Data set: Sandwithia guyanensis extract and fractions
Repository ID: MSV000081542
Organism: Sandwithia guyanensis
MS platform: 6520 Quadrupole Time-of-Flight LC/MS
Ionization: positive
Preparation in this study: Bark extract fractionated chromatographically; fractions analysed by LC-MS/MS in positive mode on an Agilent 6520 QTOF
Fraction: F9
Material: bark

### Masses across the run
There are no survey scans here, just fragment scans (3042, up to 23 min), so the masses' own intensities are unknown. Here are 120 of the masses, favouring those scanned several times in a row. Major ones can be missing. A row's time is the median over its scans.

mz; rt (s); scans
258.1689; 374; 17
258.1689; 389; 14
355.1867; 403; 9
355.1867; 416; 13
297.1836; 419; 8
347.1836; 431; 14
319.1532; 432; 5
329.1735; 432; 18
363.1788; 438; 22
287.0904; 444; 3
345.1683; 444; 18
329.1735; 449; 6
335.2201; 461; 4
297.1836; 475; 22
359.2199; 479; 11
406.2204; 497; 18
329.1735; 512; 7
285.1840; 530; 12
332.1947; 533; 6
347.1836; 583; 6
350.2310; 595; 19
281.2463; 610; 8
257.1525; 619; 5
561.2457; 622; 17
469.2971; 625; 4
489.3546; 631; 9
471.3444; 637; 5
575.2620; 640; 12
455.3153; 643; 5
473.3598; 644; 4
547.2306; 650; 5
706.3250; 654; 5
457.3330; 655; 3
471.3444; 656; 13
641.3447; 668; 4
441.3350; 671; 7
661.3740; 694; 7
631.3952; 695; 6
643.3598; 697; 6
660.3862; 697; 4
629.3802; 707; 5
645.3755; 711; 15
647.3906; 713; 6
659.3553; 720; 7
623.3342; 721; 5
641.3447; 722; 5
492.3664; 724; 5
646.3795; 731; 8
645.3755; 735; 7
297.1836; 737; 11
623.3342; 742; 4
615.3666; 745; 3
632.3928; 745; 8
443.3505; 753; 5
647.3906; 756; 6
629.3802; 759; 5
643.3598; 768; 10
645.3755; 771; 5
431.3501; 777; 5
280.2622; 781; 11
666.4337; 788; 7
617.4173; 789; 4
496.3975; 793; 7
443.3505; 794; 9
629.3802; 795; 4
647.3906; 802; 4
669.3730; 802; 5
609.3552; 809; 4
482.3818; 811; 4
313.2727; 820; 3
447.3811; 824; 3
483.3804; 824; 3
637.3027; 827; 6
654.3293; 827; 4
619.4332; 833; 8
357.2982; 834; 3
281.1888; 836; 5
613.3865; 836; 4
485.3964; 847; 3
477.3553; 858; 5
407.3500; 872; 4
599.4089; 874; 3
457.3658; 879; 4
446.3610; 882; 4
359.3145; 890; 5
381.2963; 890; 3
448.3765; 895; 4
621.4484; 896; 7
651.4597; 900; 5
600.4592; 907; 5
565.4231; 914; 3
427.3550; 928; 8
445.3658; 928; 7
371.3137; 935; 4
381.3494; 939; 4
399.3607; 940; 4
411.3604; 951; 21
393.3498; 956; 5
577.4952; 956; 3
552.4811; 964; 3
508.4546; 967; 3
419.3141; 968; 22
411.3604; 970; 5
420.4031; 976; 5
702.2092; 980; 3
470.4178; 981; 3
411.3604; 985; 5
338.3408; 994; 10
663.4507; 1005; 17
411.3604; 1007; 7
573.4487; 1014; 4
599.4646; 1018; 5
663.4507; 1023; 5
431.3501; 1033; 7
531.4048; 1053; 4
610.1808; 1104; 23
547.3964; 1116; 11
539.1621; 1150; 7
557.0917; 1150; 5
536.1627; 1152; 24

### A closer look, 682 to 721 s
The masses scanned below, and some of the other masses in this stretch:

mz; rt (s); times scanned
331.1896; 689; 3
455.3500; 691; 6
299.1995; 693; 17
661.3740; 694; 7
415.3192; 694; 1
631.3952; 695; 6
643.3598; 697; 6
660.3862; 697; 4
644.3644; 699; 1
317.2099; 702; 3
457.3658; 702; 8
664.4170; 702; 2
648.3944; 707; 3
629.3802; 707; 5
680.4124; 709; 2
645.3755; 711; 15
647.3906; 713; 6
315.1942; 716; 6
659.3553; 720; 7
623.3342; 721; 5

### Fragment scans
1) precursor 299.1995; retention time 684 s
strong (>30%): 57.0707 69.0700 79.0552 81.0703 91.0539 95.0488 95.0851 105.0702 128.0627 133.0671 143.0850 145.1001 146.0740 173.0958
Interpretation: Composition C20H27O2+; not identified further.
Fragment ions:
- 57.0707 = C4H9+
- 69.0700 = C5H9+
- 79.0552 = C6H7+
- 81.0703 = C6H9+
- 91.0539 = C7H7+
- 95.0488 = C6H7O+
- 95.0851 = C7H11+
- 105.0702 = C8H9+
- 128.0627 = C10H8+•
- 143.0850 = C11H11+
- 173.0958 = C12H13O+
Chance of each structure for C20H26O2 [M+H]+:
- Norethindrone, C#CC1(O)CCC2C3CCC4=CC(=O)CCC4C3CCC21C (0.16)
- not listed (0.84)

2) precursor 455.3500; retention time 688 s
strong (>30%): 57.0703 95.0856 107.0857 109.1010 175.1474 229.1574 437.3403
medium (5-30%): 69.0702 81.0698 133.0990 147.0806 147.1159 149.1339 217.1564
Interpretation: Composition C30H47O3+; not identified further.
Fragment ions:
- 57.0703 = C4H9+
- 69.0702 = C5H9+
- 81.0698 = C6H9+
- 95.0856 = C7H11+
- 107.0857 = C8H11+
- 109.1010 = C8H13+
- 147.0806 = C10H11O+
- 147.1159 = C11H15+
- 175.1474 = C13H19+
- 437.3403 = C30H45O2+ (H2O lost)

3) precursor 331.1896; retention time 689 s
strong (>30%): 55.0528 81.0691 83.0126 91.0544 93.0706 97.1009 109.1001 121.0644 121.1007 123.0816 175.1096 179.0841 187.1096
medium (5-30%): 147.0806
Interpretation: Composition C20H27O4+; not identified further.
Fragment ions:
- 81.0691 = C6H9+
- 83.0126 = C4H3O2+
- 91.0544 = C7H7+
- 93.0706 = C7H9+
- 97.1009 = C7H13+
- 121.0644 = C8H9O+
- 121.1007 = C9H13+
- 147.0806 = C10H11O+

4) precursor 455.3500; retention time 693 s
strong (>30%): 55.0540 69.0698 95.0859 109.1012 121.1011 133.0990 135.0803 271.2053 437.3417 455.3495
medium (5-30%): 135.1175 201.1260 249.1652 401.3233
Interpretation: Composition C30H47O3+; not identified further.
Fragment ions:
- 55.0540 = C4H7+
- 69.0698 = C5H9+
- 95.0859 = C7H11+
- 109.1012 = C8H13+
- 121.1011 = C9H13+
- 135.0803 = C9H11O+
- 135.1175 = C10H15+
- 271.2053 = C19H27O+
- 437.3417 = C30H45O2+ (H2O lost)
- 455.3495 = C30H47O3+ (precursor)

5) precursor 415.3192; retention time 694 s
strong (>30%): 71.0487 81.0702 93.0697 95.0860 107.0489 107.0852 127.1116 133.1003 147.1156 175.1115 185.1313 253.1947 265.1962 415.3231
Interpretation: Likely formula C27H42O3 ([M+H]+, ion C27H43O3+).
Fragment ions:
- 71.0487 = C4H7O+
- 81.0702 = C6H9+
- 93.0697 = C7H9+
- 95.0860 = C7H11+
- 107.0489 = C7H7O+
- 107.0852 = C8H11+
- 127.1116 = C8H15O+
- 133.1003 = C10H13+
- 175.1115 = C12H15O+
- 253.1947 = C19H25+
- 415.3231 = C27H43O3+ (precursor)
Chance of each structure for C27H42O3 [M+H]+:
- CC(C)C(=O)CCC(C)C1CCC2C3C(=O)C=C4CC(O)CCC4(C)C3CCC12C (0.14)
- CC(CCC(O)C(C)(C)O)C1CCC2C3C(=O)C=C4C=CCCC4(C)C3CCC12C (0.07)
- not listed (0.79)

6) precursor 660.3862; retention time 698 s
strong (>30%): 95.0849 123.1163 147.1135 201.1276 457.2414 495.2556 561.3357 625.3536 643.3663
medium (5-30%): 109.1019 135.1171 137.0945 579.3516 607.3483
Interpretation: Losses from the precursor: H2O + NH3 to 625.3536. Small ions: 135.1171 C10H15+, 123.1163 C9H15+, 109.1019 C8H13+, 95.0849 C7H11+.

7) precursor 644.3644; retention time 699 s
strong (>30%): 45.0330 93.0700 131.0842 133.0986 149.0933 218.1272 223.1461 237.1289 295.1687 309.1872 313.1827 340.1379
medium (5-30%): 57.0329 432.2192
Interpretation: Small ions: 93.0700 C7H9+, 57.0329 C3H5O+, 45.0330 C2H5O+.

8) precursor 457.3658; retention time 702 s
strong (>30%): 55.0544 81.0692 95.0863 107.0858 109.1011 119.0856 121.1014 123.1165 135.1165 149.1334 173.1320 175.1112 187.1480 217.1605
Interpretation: Likely formula C30H48O3 ([M+H]+, ion C30H49O3+).
Fragment ions:
- 55.0544 = C4H7+
- 81.0692 = C6H9+
- 95.0863 = C7H11+
- 107.0858 = C8H11+
- 109.1011 = C8H13+
- 119.0856 = C9H11+
- 121.1014 = C9H13+
- 123.1165 = C9H15+
- 135.1165 = C10H15+
- 149.1334 = C11H17+
- 173.1320 = C13H17+
- 175.1112 = C12H15O+
- 187.1480 = C14H19+

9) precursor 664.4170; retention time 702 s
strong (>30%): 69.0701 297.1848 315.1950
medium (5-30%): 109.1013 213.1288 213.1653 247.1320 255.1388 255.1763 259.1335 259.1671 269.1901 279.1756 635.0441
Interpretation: Small ions: 109.1013 C8H13+, 69.0701 C5H9+.

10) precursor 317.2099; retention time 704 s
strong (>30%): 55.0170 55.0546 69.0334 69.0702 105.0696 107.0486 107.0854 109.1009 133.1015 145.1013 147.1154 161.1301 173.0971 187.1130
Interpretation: Composition C20H29O3+; not identified further.
Fragment ions:
- 55.0170 = C3H3O+
- 55.0546 = C4H7+
- 69.0334 = C4H5O+
- 69.0702 = C5H9+
- 105.0696 = C8H9+
- 107.0486 = C7H7O+
- 107.0854 = C8H11+
- 109.1009 = C8H13+
- 133.1015 = C10H13+
- 145.1013 = C11H13+
- 173.0971 = C12H13O+

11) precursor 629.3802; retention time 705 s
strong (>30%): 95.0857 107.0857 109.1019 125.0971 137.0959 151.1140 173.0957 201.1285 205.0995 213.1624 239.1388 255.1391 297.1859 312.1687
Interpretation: Ion formula probably C40H53O6+.

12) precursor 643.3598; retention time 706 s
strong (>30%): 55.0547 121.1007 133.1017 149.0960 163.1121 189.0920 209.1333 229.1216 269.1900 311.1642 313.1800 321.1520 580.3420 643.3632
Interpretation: Ion formula probably C40H51O7+. Another ion of the same compound would help confirm this.
Fragment ions:
- 55.0547 = C4H7+
- 121.1007 = C9H13+
- 133.1017 = C10H13+
- 149.0960 = C10H13O+
- 163.1121 = C11H15O+
- 189.0920 = C12H13O2+
- 209.1333 = C16H17+
- 229.1216 = C15H17O2+
- 269.1900 = C19H25O+
- 311.1642 = C20H23O3+
- 313.1800 = C20H25O3+
- 580.3420 = C35H48O7+•
- 643.3632 = C40H51O7+ (precursor)

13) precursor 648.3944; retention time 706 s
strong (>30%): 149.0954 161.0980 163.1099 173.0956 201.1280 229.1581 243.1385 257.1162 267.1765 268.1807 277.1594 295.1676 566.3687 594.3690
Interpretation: No annotation.

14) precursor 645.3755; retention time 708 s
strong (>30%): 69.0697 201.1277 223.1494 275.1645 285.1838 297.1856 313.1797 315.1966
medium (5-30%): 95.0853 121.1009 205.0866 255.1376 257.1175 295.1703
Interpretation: Candidate ion formulas, none certain: C40H53O7+, score 0.66. The first would be C40H52O7 as [M+H]+. Under C40H53O7+: assigned ions: 315.1966 C20H27O3+, 313.1797 C20H25O3+, 297.1856 C20H25O2+, 295.1703 C20H23O2+, 285.1838 C19H25O2+, 275.1645 C17H23O3+, 257.1175 C16H17O3+, 255.1376 C17H19O2+, 205.0866 C12H13O3+, 201.1277 C14H17O+, 121.1009 C9H13+, 95.0853 C7H11+, 69.0697 C5H9+.

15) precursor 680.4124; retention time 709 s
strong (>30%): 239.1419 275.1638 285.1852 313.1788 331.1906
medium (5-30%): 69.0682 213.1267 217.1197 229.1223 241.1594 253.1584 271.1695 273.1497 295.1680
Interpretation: Ion formula probably C40H58NO8+.
Fragment ions:
- 213.1267 = C15H17O+
- 229.1223 = C15H17O2+
- 241.1594 = C17H21O+
- 253.1584 = C18H21O+
- 271.1695 = C18H23O2+
- 273.1497 = C17H21O3+
- 275.1638 = C17H23O3+
- 285.1852 = C19H25O2+
- 295.1680 = C20H23O2+
- 313.1788 = C20H25O3+
- 331.1906 = C20H27O4+

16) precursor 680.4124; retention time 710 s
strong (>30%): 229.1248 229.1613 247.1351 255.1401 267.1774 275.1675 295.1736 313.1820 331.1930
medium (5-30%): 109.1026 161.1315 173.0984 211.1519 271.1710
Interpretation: No annotation.

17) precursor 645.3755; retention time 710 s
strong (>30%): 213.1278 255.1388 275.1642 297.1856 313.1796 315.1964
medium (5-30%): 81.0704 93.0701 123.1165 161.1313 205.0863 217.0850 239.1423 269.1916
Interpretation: Small ions: 123.1165 C9H15+, 93.0701 C7H9+, 81.0704 C6H9+.

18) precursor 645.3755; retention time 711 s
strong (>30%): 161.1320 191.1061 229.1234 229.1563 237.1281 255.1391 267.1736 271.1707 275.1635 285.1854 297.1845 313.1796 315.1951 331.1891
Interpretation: Small ions: 161.1320 C12H17+.

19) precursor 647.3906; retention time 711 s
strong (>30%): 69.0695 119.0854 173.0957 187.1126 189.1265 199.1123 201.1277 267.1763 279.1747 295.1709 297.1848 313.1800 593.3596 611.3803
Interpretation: Small ions: 119.0854 C9H11+, 69.0695 C5H9+.

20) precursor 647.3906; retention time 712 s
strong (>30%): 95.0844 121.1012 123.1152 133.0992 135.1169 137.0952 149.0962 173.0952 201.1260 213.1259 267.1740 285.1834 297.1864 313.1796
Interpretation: Small ions: 149.0962 C10H13O+, 135.1169 C10H15+, 121.1012 C9H13+.

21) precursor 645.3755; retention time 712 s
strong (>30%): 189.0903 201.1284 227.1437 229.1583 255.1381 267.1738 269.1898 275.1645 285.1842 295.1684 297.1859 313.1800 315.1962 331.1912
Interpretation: Ion formula probably C40H53O7+.
Fragment ions:
- 189.0903 = C12H13O2+
- 201.1284 = C14H17O+
- 227.1437 = C16H19O+
- 229.1583 = C16H21O+
- 255.1381 = C17H19O2+
- 267.1738 = C19H23O+
- 269.1898 = C19H25O+
- 275.1645 = C17H23O3+
- 285.1842 = C19H25O2+
- 295.1684 = C20H23O2+
- 297.1859 = C20H25O2+
- 313.1800 = C20H25O3+
- 315.1962 = C20H27O3+
- 331.1912 = C20H27O4+

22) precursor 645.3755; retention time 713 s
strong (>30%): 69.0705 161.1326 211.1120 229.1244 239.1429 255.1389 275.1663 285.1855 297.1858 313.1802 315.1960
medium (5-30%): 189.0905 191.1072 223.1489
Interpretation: Ion formula probably C40H53O7+.
Fragment ions:
- 69.0705 = C5H9+
- 161.1326 = C12H17+
- 189.0905 = C12H13O2+
- 191.1072 = C12H15O2+
- 211.1120 = C15H15O+
- 223.1489 = C17H19+
- 239.1429 = C17H19O+
- 255.1389 = C17H19O2+
- 285.1855 = C19H25O2+
- 297.1858 = C20H25O2+
- 313.1802 = C20H25O3+
- 315.1960 = C20H27O3+

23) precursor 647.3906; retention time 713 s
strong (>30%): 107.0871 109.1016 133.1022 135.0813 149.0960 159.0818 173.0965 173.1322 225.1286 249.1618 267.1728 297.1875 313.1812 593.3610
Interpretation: Ion formula probably C40H55O7+.
Fragment ions:
- 109.1016 = C8H13+
- 133.1022 = C10H13+
- 135.0813 = C9H11O+
- 149.0960 = C10H13O+
- 173.0965 = C12H13O+
- 173.1322 = C13H17+
- 313.1812 = C20H25O3+
- 593.3610 = C40H49O4+ (3 H2O lost)

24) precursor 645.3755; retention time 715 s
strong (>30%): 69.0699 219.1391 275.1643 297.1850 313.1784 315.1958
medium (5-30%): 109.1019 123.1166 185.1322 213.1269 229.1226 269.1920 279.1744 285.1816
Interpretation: Small ions: 123.1166 C9H15+, 109.1019 C8H13+, 69.0699 C5H9+.

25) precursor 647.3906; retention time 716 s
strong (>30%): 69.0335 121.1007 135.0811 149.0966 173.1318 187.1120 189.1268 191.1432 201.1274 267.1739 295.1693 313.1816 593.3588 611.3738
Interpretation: Losses from the precursor: 2 H2O to 611.3738. Small ions: 173.1318 C13H17+, 149.0966 C10H13O+, 135.0811 C9H11O+, 121.1007 C9H13+, 69.0335 C4H5O+.

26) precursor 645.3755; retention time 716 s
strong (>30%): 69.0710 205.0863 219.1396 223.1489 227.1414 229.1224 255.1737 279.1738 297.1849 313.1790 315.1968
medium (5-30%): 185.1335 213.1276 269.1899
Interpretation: Not annotated.

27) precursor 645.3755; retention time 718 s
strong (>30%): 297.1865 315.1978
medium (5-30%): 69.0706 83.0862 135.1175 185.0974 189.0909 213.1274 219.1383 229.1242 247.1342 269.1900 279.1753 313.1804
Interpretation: Small ions: 135.1175 C10H15+, 83.0862 C6H11+, 69.0706 C5H9+.

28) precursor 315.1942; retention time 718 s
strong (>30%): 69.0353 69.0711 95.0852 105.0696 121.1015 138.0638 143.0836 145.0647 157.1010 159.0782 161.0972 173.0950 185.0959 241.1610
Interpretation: Composition C20H27O3+; not identified further.

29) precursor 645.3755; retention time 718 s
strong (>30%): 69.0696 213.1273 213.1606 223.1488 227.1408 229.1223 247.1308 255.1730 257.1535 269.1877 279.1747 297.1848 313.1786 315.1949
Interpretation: Small ions: 69.0696 C5H9+.

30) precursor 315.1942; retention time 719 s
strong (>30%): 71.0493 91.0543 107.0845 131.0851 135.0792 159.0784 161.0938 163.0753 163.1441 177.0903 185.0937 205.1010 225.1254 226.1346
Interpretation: Likely formula C20H26O3 ([M+H]+, ion C20H27O3+).

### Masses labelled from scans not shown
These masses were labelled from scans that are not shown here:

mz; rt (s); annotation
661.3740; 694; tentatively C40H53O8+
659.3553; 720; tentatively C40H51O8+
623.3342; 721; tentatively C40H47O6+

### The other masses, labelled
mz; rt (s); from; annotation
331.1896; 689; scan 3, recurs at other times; C20H27O4+ (perhaps background, or a peak's tail)
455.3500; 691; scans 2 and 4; C30H47O3+
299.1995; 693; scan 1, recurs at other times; C20H27O2+ (perhaps background, or a peak's tail)
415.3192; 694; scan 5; probably C27H42O3 [M+H]+
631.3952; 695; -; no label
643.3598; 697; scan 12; tentatively C40H51O7+
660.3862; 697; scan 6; no label
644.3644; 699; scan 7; no label
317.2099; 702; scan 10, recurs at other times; C20H29O3+ (perhaps background, or a peak's tail)
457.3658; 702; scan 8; probably C30H48O3 [M+H]+
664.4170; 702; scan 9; no label
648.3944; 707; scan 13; no label
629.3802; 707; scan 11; tentatively C40H53O6+
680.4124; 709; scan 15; tentatively C40H58NO8+
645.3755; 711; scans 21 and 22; tentatively C40H53O7+
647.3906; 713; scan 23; tentatively C40H55O7+
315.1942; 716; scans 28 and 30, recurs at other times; probably C20H26O3 [M+H]+ (perhaps background, or a peak's tail)